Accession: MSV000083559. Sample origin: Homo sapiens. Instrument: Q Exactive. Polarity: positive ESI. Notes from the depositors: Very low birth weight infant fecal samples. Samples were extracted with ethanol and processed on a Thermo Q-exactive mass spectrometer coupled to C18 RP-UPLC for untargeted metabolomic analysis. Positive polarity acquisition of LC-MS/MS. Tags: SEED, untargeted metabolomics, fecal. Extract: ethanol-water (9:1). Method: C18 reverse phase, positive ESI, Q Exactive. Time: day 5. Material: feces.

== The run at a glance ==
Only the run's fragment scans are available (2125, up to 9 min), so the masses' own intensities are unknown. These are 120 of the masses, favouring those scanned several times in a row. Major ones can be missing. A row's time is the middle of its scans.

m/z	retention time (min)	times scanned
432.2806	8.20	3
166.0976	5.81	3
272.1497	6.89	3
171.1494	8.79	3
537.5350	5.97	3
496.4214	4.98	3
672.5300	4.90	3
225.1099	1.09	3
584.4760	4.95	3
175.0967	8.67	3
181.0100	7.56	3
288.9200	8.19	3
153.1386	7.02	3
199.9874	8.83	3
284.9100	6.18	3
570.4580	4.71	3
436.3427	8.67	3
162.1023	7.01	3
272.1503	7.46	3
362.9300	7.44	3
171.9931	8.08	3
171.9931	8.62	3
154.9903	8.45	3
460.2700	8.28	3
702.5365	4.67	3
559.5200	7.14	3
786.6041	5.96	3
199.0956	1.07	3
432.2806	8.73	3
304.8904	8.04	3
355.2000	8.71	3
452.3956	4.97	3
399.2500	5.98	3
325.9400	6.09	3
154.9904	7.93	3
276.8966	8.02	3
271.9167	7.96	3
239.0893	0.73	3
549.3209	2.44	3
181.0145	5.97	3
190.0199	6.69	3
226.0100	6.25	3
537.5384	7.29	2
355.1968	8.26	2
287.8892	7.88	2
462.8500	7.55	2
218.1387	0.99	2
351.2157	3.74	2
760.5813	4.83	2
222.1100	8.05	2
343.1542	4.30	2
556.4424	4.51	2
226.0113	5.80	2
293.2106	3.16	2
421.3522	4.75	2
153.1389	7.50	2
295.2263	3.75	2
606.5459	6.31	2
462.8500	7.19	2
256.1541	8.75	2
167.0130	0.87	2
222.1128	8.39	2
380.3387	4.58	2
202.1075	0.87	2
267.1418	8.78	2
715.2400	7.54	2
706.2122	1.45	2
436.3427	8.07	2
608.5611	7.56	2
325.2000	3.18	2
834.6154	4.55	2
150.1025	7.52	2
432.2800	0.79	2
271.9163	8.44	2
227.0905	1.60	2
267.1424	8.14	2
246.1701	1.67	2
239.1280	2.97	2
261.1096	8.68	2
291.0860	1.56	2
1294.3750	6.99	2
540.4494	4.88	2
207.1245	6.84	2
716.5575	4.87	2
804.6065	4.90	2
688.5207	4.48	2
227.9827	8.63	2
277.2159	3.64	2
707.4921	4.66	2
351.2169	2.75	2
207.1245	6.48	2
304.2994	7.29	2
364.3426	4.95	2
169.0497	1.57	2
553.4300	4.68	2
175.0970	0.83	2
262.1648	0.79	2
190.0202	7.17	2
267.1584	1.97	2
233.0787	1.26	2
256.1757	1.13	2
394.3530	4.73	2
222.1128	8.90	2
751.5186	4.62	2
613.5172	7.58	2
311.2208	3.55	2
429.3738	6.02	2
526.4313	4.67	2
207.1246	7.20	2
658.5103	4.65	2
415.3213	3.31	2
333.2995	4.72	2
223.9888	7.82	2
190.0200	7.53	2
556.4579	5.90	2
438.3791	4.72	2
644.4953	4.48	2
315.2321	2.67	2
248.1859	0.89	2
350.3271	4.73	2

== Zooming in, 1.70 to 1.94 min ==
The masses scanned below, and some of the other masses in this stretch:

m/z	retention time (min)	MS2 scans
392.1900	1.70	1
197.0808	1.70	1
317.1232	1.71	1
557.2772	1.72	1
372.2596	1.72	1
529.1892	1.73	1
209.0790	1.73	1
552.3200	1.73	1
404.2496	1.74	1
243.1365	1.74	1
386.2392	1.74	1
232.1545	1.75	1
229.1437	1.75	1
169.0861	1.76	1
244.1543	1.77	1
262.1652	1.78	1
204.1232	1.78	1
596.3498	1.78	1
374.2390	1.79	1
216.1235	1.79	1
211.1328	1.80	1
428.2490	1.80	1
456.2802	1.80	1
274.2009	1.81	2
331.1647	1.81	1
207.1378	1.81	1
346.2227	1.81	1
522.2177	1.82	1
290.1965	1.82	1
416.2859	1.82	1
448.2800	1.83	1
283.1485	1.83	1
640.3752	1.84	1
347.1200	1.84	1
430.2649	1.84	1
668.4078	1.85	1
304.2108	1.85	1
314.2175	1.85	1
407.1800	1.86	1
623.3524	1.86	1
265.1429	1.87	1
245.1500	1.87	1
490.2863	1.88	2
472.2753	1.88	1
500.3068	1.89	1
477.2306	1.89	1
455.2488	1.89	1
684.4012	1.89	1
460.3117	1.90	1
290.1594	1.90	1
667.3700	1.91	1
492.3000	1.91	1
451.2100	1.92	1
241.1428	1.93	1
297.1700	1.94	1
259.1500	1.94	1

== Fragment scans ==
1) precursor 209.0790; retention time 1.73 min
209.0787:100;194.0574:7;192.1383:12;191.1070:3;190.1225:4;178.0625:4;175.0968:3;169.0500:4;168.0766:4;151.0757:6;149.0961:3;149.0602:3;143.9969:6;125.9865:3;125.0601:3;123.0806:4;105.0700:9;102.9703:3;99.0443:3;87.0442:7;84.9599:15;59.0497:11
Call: Best ion formula, uncertain: C9H14NaO4+. This scan alone may not settle the call.

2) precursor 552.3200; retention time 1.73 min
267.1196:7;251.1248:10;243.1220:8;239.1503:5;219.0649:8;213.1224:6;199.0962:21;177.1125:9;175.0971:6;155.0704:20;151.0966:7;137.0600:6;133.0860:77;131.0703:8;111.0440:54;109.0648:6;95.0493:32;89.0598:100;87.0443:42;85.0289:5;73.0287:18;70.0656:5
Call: Fragments with one fitting formula: 89.0598 C4H9O2+, 87.0443 C4H7O2+, 85.0289 C4H5O2+, 73.0287 C3H5O2+, 70.0656 C4H8N+. Formula: undetermined. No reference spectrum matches.

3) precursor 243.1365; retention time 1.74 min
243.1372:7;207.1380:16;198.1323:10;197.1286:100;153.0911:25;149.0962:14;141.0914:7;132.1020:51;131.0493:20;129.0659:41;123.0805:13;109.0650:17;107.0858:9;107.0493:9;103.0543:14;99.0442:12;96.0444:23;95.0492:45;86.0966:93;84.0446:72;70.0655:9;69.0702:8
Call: Fragments with one fitting formula: 107.0858 C8H11+, 103.0543 C8H7+, 86.0966 C5H12N+, 70.0655 C4H8N+, 69.0702 C5H9+. Formula: undetermined. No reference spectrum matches.

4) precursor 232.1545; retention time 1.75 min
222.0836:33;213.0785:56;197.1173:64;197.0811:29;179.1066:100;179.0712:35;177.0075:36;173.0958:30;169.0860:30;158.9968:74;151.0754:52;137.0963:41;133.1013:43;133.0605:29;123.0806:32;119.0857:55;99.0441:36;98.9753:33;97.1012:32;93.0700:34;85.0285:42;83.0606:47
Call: Ion formula C11H22NO4+; adduct and structure open.
Peak formulas, by exact mass:
  197.1173 = C11H17O3+ (loss of H2O + NH3)
  179.1066 = C11H15O2+ (loss of 2 H2O + NH3)
  169.0860 = C9H13O3+
  151.0754 = C9H11O2+
  137.0963 = C9H13O+
  133.1013 = C10H13+
  123.0806 = C8H11O+
  119.0857 = C9H11+
  99.0441 = C5H7O2+ (loss of C6H15NO2)
  97.1012 = C7H13+ (loss of C4H9NO4)
  93.0700 = C7H9+
  85.0285 = C4H5O2+ (loss of C7H17NO2)

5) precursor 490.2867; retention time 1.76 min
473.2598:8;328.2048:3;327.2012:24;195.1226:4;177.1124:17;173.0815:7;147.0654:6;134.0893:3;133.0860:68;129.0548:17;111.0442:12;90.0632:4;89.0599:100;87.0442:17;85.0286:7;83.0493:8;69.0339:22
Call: Ion C20H44NO12+, likely [M+NH4]+ of C20H40O12; structure open. Class: Organooxygen compounds.
Peak formulas, by exact mass:
  473.2598 = C20H41O12+ (loss of NH3)
  327.2012 = C14H31O8+ (loss of C6H13NO4)
  177.1124 = C8H17O4+
  173.0815 = C8H13O4+
  147.0654 = C6H11O4+
  133.0860 = C6H13O3+
  129.0548 = C6H9O3+
  111.0442 = C6H7O2+
  89.0599 = C4H9O2+
  87.0442 = C4H7O2+
  85.0286 = C4H5O2+
  83.0493 = C5H7O+
  69.0339 = C4H5O+

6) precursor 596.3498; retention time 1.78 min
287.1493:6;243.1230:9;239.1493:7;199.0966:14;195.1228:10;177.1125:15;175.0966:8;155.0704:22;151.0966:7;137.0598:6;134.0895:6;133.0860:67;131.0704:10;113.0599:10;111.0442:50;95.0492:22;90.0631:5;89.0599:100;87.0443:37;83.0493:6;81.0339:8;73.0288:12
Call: Fragments with one fitting formula: 89.0599 C4H9O2+, 87.0443 C4H7O2+, 73.0288 C3H5O2+. Formula: undetermined. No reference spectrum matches.

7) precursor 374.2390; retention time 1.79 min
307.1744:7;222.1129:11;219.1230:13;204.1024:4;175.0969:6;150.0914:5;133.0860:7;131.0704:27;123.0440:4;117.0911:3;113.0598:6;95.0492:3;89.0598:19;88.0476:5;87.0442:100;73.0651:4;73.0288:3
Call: Best ion formula, uncertain: C15H36NO9+.
Structure candidates for C15H32O9 [M+NH4]+, most likely first:
  COC(O)COCCOCCOCCOCCOCCOCCO, p=0.41
  none of these, p=0.59
Peak formulas, by exact mass:
  307.1744 = C14H27O7+
  204.1024 = C12H14NO2+
  175.0969 = C8H15O4+
  150.0914 = C9H12NO+
  133.0860 = C6H13O3+
  131.0704 = C6H11O3+
  113.0598 = C6H9O2+
  89.0598 = C4H9O2+
  87.0442 = C4H7O2+

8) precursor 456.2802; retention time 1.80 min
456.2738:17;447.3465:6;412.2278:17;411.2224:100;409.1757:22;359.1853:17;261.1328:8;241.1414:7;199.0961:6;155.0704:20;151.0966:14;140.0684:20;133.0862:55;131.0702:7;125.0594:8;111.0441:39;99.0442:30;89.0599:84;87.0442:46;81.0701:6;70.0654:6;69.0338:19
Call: Mass differences fit C2H7N to 411.2224. Fragments with one fitting formula: 89.0599 C4H9O2+, 87.0442 C4H7O2+, 81.0701 C6H9+, 70.0654 C4H8N+. Tentative formulas, best first: C20H42NO10+ 0.32. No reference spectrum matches.

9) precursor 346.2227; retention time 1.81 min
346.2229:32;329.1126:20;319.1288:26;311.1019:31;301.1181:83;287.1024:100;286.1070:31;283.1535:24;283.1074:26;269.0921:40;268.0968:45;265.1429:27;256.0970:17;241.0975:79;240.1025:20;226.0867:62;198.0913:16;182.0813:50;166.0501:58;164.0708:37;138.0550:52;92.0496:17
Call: Reads as calcium adduct ion (CaC17H38O2S+).

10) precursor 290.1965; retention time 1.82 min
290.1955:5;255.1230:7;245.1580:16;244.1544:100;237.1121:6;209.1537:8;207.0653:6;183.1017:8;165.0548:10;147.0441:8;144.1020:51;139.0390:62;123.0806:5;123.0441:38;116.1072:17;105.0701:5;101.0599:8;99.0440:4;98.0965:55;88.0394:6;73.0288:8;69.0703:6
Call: Best ion formula, uncertain: C14H28NO5+. This scan alone may not settle the call.
Peak formulas, by exact mass:
  290.1955 = C14H28NO5+ precursor
  244.1544 = C12H22NO4+ (loss of C2H6O)
  209.1537 = C13H21O2+
  147.0441 = C9H7O2+
  144.1020 = C7H14NO2+ (loss of C7H14O3)
  139.0390 = C7H7O3+
  123.0806 = C8H11O+
  123.0441 = C7H7O2+
  116.1072 = C6H14NO+ (loss of C8H14O4)
  105.0701 = C8H9+
  101.0599 = C5H9O2+ (loss of C9H19NO3)
  99.0440 = C5H7O2+ (loss of C9H21NO3)
  98.0965 = C6H12N+ (loss of C8H16O5)
  88.0394 = C3H6NO2+
  73.0288 = C3H5O2+
  69.0703 = C5H9+

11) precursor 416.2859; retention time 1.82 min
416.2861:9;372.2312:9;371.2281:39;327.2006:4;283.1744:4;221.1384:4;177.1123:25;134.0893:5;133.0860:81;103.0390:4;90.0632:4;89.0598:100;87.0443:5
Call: Ion C18H42NO9+, likely [M+NH4]+ of C18H38O9; structure open. Class: Organooxygen compounds.
Structure candidates for C18H38O9 [M+NH4]+, most likely first:
  3,6,9,12,15,18,21,24-octaoxahexacosan-1-ol, CCOCCOCCOCCOCCOCCOCCOCCOCCO, p=0.41
  none of these, p=0.59
Peak formulas, by exact mass:
  416.2861 = C18H42NO9+ precursor
  371.2281 = C16H35O9+ (loss of C2H7N)
  283.1744 = C12H27O7+ (loss of C6H15NO2)
  177.1123 = C8H17O4+
  133.0860 = C6H13O3+
  103.0390 = C4H7O3+
  89.0598 = C4H9O2+
  87.0443 = C4H7O2+

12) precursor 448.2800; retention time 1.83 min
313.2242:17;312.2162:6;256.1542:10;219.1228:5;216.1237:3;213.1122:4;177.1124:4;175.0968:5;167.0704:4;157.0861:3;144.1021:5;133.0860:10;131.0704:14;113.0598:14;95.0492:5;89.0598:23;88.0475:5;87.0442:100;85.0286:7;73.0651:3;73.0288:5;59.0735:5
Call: Fragments with one fitting formula: 89.0598 C4H9O2+, 87.0442 C4H7O2+, 85.0286 C4H5O2+, 73.0288 C3H5O2+. Tentative formulas, best first: C24H38N3O5+ 0.10. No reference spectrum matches.

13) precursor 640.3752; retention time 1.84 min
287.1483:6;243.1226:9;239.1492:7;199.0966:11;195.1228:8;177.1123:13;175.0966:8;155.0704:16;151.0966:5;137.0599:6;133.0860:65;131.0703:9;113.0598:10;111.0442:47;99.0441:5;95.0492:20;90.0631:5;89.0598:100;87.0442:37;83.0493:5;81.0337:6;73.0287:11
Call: Best ion formula, uncertain: C26H58NO16+. Another ion of the same compound would help confirm this.
Peak formulas, by exact mass:
  287.1483 = C14H23O6+
  243.1226 = C12H19O5+
  239.1492 = C10H23O6+
  199.0966 = C10H15O4+
  195.1228 = C8H19O5+
  177.1123 = C8H17O4+
  175.0966 = C8H15O4+
  155.0704 = C8H11O3+
  151.0966 = C6H15O4+
  137.0599 = C8H9O2+
  133.0860 = C6H13O3+
  131.0703 = C6H11O3+
  113.0598 = C6H9O2+
  111.0442 = C6H7O2+
  99.0441 = C5H7O2+
  95.0492 = C6H7O+
  89.0598 = C4H9O2+
  87.0442 = C4H7O2+
  83.0493 = C5H7O+
  81.0337 = C5H5O+
  73.0287 = C3H5O2+

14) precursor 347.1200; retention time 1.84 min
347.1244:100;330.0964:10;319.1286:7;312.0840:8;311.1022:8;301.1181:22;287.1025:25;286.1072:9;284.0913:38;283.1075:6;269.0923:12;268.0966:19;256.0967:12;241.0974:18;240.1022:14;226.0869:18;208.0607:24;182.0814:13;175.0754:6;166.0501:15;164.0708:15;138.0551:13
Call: Mass differences fit H2O + NH3 to 312.0840. Tentative formulas, best first: C15H20N2NaO6+ 0.09. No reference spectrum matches.

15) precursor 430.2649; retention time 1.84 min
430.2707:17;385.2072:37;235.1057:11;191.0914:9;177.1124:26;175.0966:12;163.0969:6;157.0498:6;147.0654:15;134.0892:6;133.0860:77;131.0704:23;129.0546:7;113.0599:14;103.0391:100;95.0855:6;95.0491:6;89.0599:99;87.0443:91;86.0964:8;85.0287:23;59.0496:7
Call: Ion C18H40NO10+, likely [M+NH4]+ of C18H36O10; structure open.
Structure candidates for C18H36O10 [M+NH4]+, most likely first:
  CCOC(=O)COCCOCCOCCOCCOCCOCCOCCO, p=0.35
  COC(=O)CCOCCOCCOCCOCCOCCOCCOCCO, p=0.13
  none of these, p=0.52
Peak formulas, by exact mass:
  385.2072 = C16H33O10+ (loss of C2H7N)
  191.0914 = C8H15O5+
  177.1124 = C8H17O4+
  175.0966 = C8H15O4+
  163.0969 = C7H15O4+
  157.0498 = C7H9O4+
  147.0654 = C6H11O4+
  133.0860 = C6H13O3+
  131.0704 = C6H11O3+
  129.0546 = C6H9O3+
  113.0599 = C6H9O2+
  103.0391 = C4H7O3+
  95.0855 = C7H11+
  95.0491 = C6H7O+
  89.0599 = C4H9O2+
  87.0443 = C4H7O2+
  85.0287 = C4H5O2+
  59.0496 = C3H7O+

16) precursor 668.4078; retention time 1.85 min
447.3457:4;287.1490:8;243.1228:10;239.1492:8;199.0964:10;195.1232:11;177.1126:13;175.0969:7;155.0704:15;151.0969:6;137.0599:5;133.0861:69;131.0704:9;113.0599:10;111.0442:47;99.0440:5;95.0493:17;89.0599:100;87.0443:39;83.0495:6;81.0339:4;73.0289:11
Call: Fragments with one fitting formula: 89.0599 C4H9O2+, 87.0443 C4H7O2+, 73.0289 C3H5O2+. Formula: undetermined. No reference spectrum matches.

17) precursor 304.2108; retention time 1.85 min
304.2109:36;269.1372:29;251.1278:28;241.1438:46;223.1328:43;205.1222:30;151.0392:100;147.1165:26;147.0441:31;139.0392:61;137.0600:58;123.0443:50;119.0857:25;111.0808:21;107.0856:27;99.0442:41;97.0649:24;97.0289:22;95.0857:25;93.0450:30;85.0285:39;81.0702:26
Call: Best ion formula, uncertain: C15H30NO5+. Another ion of the same compound would help confirm this.
Peak formulas, by exact mass:
  304.2109 = C15H30NO5+ precursor
  241.1438 = C13H21O4+
  223.1328 = C13H19O3+
  205.1222 = C13H17O2+
  151.0392 = C8H7O3+
  147.1165 = C11H15+
  147.0441 = C9H7O2+
  139.0392 = C7H7O3+
  137.0600 = C8H9O2+
  123.0443 = C7H7O2+
  119.0857 = C9H11+
  111.0808 = C7H11O+ (loss of C8H19NO4)
  107.0856 = C8H11+
  99.0442 = C5H7O2+
  97.0649 = C6H9O+
  97.0289 = C5H5O2+
  95.0857 = C7H11+
  85.0285 = C4H5O2+
  81.0702 = C6H9+

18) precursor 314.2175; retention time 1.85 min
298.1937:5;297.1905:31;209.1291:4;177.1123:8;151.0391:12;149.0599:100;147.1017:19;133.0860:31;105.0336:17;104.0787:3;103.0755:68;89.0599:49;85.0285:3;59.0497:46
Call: [M+NH4]+ of C13H28O7, probably hexaethylene glycol monomethyl ether, COCCOCCOCCOCCOCCOCCO. Class: Organooxygen compounds.
Structure candidates for C13H28O7 [M+NH4]+, most likely first:
  hexaethylene glycol monomethyl ether, COCCOCCOCCOCCOCCOCCO, p=0.72
  none of these, p=0.28
Peak formulas, by exact mass:
  297.1905 = C13H29O7+ (loss of NH3)
  149.0599 = C9H9O2+
  147.1017 = C7H15O3+ from *CCOCCOCCOC
  133.0860 = C6H13O3+
  105.0336 = C7H5O+
  103.0755 = C5H11O2+ from *CCOCCOC
  89.0599 = C4H9O2+
  59.0497 = C3H7O+

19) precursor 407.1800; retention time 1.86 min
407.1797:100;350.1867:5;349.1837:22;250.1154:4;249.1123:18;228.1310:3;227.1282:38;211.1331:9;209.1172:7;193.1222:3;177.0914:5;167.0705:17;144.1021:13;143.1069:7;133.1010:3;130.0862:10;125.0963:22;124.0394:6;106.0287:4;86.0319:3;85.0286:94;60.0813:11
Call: Fragments with one fitting formula: 85.0286 C4H5O2+, 60.0813 C3H10N+. Formula: undetermined. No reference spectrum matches.

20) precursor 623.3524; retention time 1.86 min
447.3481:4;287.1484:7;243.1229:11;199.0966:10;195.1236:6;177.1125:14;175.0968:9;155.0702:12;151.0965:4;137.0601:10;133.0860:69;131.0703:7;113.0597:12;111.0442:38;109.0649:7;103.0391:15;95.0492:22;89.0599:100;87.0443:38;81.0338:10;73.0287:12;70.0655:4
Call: Fragments with one fitting formula: 103.0391 C4H7O3+, 89.0599 C4H9O2+, 87.0443 C4H7O2+, 73.0287 C3H5O2+. Tentative formulas, best first: C35H52NaO8+ 0.09. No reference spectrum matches.

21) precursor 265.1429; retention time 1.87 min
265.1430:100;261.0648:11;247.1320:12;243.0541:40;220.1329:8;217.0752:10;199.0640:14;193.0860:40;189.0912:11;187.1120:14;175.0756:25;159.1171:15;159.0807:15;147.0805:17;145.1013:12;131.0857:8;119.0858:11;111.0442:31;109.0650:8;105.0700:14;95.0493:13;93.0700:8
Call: Ion formula C15H21O4+; adduct and structure open. This scan alone may not settle the call.
Peak formulas, by exact mass:
  265.1430 = C15H21O4+ precursor
  247.1320 = C15H19O3+ (loss of H2O)
  193.0860 = C11H13O3+ (loss of C4H8O)
  189.0912 = C12H13O2+ (loss of C3H8O2)
  187.1120 = C13H15O+ (loss of C2H6O3)
  175.0756 = C11H11O2+ (loss of C4H10O2)
  159.1171 = C12H15+ (loss of C3H6O4)
  159.0807 = C11H11O+ (loss of C4H10O3)
  147.0805 = C10H11O+ (loss of C5H10O3)
  145.1013 = C11H13+ (loss of C4H8O4)
  131.0857 = C10H11+ (loss of C5H10O4)
  119.0858 = C9H11+ (loss of C6H10O4)
  111.0442 = C6H7O2+ (loss of C9H14O2)
  109.0650 = C7H9O+ (loss of C8H12O3)
  105.0700 = C8H9+ (loss of C7H12O4)
  95.0493 = C6H7O+ (loss of C9H14O3)
  93.0700 = C7H9+ (loss of C8H12O4)

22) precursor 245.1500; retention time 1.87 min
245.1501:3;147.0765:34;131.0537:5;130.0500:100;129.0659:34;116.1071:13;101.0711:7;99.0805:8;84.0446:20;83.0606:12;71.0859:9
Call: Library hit: CCCCCC(=O)NC(CCC(N)=O)C(=O)O; C11H20N2O4; [M+H]+.
Peak formulas, by exact mass:
  245.1501 = C11H21N2O4+ precursor
  147.0765 = C5H11N2O3+ from *NC(CCC(N)=O)C(=O)O
  130.0500 = C5H8NO3+ from *C(CCC(N)=O)C(=O)O
  129.0659 = C5H9N2O2+ (loss of C6H12O2)
  116.1071 = C6H14NO+ from *NC(=O)CCCCC
  101.0711 = C4H9N2O+ (loss of C7H12O3)
  99.0805 = C6H11O+ from *C(=O)CCCCC
  84.0446 = C4H6NO+ (loss of C7H15NO3)
  83.0606 = C4H7N2+ (loss of C7H14O4)
  71.0859 = C5H11+ from *CCCCC

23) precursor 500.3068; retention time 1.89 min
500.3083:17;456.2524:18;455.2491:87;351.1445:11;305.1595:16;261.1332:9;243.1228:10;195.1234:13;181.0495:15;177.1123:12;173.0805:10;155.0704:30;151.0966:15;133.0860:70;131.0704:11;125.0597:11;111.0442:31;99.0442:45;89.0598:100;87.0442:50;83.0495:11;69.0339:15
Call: Best ion formula, uncertain: C22H46NO11+.
Structure candidates for C22H42O11 [M+NH4]+, most likely first:
  CCOCCOCCOCCOC1COC2C(OCCOCCOCCOCCO)COC12 (in silico), p=0.12
  none of these, p=0.88
Peak formulas, by exact mass:
  500.3083 = C22H46NO11+ precursor
  455.2491 = C20H39O11+ (loss of C2H7N)
  261.1332 = C12H21O6+
  243.1228 = C12H19O5+
  195.1234 = C8H19O5+
  181.0495 = C9H9O4+
  177.1123 = C8H17O4+
  173.0805 = C8H13O4+
  155.0704 = C8H11O3+
  151.0966 = C6H15O4+
  133.0860 = C6H13O3+
  131.0704 = C6H11O3+
  125.0597 = C7H9O2+
  111.0442 = C6H7O2+
  99.0442 = C5H7O2+
  89.0598 = C4H9O2+
  87.0442 = C4H7O2+
  83.0495 = C5H7O+
  69.0339 = C4H5O+

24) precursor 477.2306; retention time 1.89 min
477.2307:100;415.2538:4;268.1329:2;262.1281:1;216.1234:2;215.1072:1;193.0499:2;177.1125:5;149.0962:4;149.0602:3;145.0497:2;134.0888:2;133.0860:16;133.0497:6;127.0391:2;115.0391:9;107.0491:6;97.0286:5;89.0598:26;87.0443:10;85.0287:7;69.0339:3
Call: Fragments with one fitting formula: 115.0391 C5H7O3+, 89.0598 C4H9O2+, 87.0443 C4H7O2+, 85.0287 C4H5O2+, 69.0339 C4H5O+. Formula: undetermined. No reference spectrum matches.

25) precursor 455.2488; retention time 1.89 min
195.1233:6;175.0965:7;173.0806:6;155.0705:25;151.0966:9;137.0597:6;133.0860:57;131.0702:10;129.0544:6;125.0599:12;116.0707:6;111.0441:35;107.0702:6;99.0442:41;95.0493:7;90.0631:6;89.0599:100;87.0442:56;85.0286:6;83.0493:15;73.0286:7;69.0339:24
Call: Appears at about the same time as scan 5, and the two masses fit one molecule, C20H40O12, as [M+NH4]+ there and [M+H-H2O]+ here. So this ion is probably C20H39O11+.
Peak formulas, by exact mass:
  195.1233 = C8H19O5+
  175.0965 = C8H15O4+
  173.0806 = C8H13O4+
  155.0705 = C8H11O3+
  151.0966 = C6H15O4+
  137.0597 = C8H9O2+
  133.0860 = C6H13O3+
  131.0702 = C6H11O3+
  129.0544 = C6H9O3+
  125.0599 = C7H9O2+
  111.0441 = C6H7O2+
  107.0702 = C4H11O3+
  99.0442 = C5H7O2+
  95.0493 = C6H7O+
  89.0599 = C4H9O2+
  87.0442 = C4H7O2+
  85.0286 = C4H5O2+
  83.0493 = C5H7O+
  73.0286 = C3H5O2+
  69.0339 = C4H5O+

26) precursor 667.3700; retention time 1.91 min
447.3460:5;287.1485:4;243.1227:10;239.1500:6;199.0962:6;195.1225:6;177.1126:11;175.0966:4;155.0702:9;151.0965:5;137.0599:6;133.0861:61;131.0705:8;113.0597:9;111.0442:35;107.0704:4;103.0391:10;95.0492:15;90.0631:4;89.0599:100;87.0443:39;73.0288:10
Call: Fragments with one fitting formula: 103.0391 C4H7O3+, 89.0599 C4H9O2+, 87.0443 C4H7O2+, 73.0288 C3H5O2+. Tentative formulas, best first: C35H55O12+ 0.19. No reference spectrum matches.

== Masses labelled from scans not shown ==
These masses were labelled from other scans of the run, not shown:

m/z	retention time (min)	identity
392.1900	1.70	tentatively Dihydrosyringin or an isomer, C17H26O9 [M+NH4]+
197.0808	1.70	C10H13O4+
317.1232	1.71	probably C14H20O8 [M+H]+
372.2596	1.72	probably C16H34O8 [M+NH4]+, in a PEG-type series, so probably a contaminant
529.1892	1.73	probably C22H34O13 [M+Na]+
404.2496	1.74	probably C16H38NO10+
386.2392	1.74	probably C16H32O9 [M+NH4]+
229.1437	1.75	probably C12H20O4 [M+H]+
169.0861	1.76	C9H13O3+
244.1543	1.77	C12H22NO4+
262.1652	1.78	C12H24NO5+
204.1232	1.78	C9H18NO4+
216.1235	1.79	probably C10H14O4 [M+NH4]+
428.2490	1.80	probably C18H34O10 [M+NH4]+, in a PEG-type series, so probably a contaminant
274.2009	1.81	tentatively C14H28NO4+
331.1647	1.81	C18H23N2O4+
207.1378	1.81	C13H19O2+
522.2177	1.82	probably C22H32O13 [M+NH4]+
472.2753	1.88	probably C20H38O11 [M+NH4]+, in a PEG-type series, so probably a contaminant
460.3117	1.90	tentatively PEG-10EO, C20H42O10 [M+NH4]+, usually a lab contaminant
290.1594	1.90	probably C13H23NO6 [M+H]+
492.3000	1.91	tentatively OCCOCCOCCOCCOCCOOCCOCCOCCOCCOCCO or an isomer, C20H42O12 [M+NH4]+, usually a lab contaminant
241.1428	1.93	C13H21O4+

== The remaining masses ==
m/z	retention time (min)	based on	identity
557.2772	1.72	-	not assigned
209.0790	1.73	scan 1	tentatively C9H14NaO4+
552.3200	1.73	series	probably a PEG-type polymer or detergent, one of a series 44.026 Da apart in neutral mass
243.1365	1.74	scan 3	not assigned
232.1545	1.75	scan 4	C11H22NO4+
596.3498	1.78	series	probably a PEG-type polymer or detergent, one of a series 44.026 Da apart in neutral mass
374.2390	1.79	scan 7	tentatively C15H36NO9+
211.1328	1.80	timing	probably [M+H-H2O]+ of the molecule that gives 229.1437 (C12H20O4)
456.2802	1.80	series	probably a PEG-type polymer or detergent, one of a series 44.026 Da apart in neutral mass
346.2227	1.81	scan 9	probably a calcium adduct ion
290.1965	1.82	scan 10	tentatively C14H28NO5+
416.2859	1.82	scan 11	probably C18H38O9 [M+NH4]+, in a PEG-type series, so probably a contaminant
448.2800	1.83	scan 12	not assigned
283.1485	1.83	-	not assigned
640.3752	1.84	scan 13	tentatively C26H58NO16+, in a PEG-type series, so probably a contaminant
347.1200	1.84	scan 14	not assigned
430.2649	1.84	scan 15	probably C18H36O10 [M+NH4]+
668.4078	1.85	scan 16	not assigned
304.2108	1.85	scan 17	tentatively C15H30NO5+
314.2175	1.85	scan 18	likely hexaethylene glycol monomethyl ether, C13H28O7 [M+NH4]+, usually a lab contaminant
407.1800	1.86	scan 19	not assigned
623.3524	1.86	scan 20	not assigned
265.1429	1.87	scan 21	probably C15H21O4+
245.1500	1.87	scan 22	putatively CCCCCC(=O)NC(CCC(N)=O)C(=O)O, C11H20N2O4 [M+H]+
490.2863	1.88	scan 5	probably C20H40O12 [M+NH4]+
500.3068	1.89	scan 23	tentatively C22H46NO11+, in a PEG-type series, so probably a contaminant
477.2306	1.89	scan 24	not assigned
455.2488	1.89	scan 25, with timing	probably [M+H-H2O]+ of the molecule that gives 490.2863 (C20H40O12)
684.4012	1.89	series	probably a PEG-type polymer or detergent, one of a series 44.026 Da apart in neutral mass
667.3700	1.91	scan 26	not assigned
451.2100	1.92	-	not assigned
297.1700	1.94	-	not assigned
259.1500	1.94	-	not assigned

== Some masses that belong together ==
- At 1.75 min, 2 masses probably come from one molecule, C12H20O4: 229.1437 [M+H]+ and 211.1328 [M+H-H2O]+.
- At 1.88 min, 2 masses probably come from one molecule, C20H40O12: 490.2863 [M+NH4]+ and 455.2488 [M+H-H2O]+.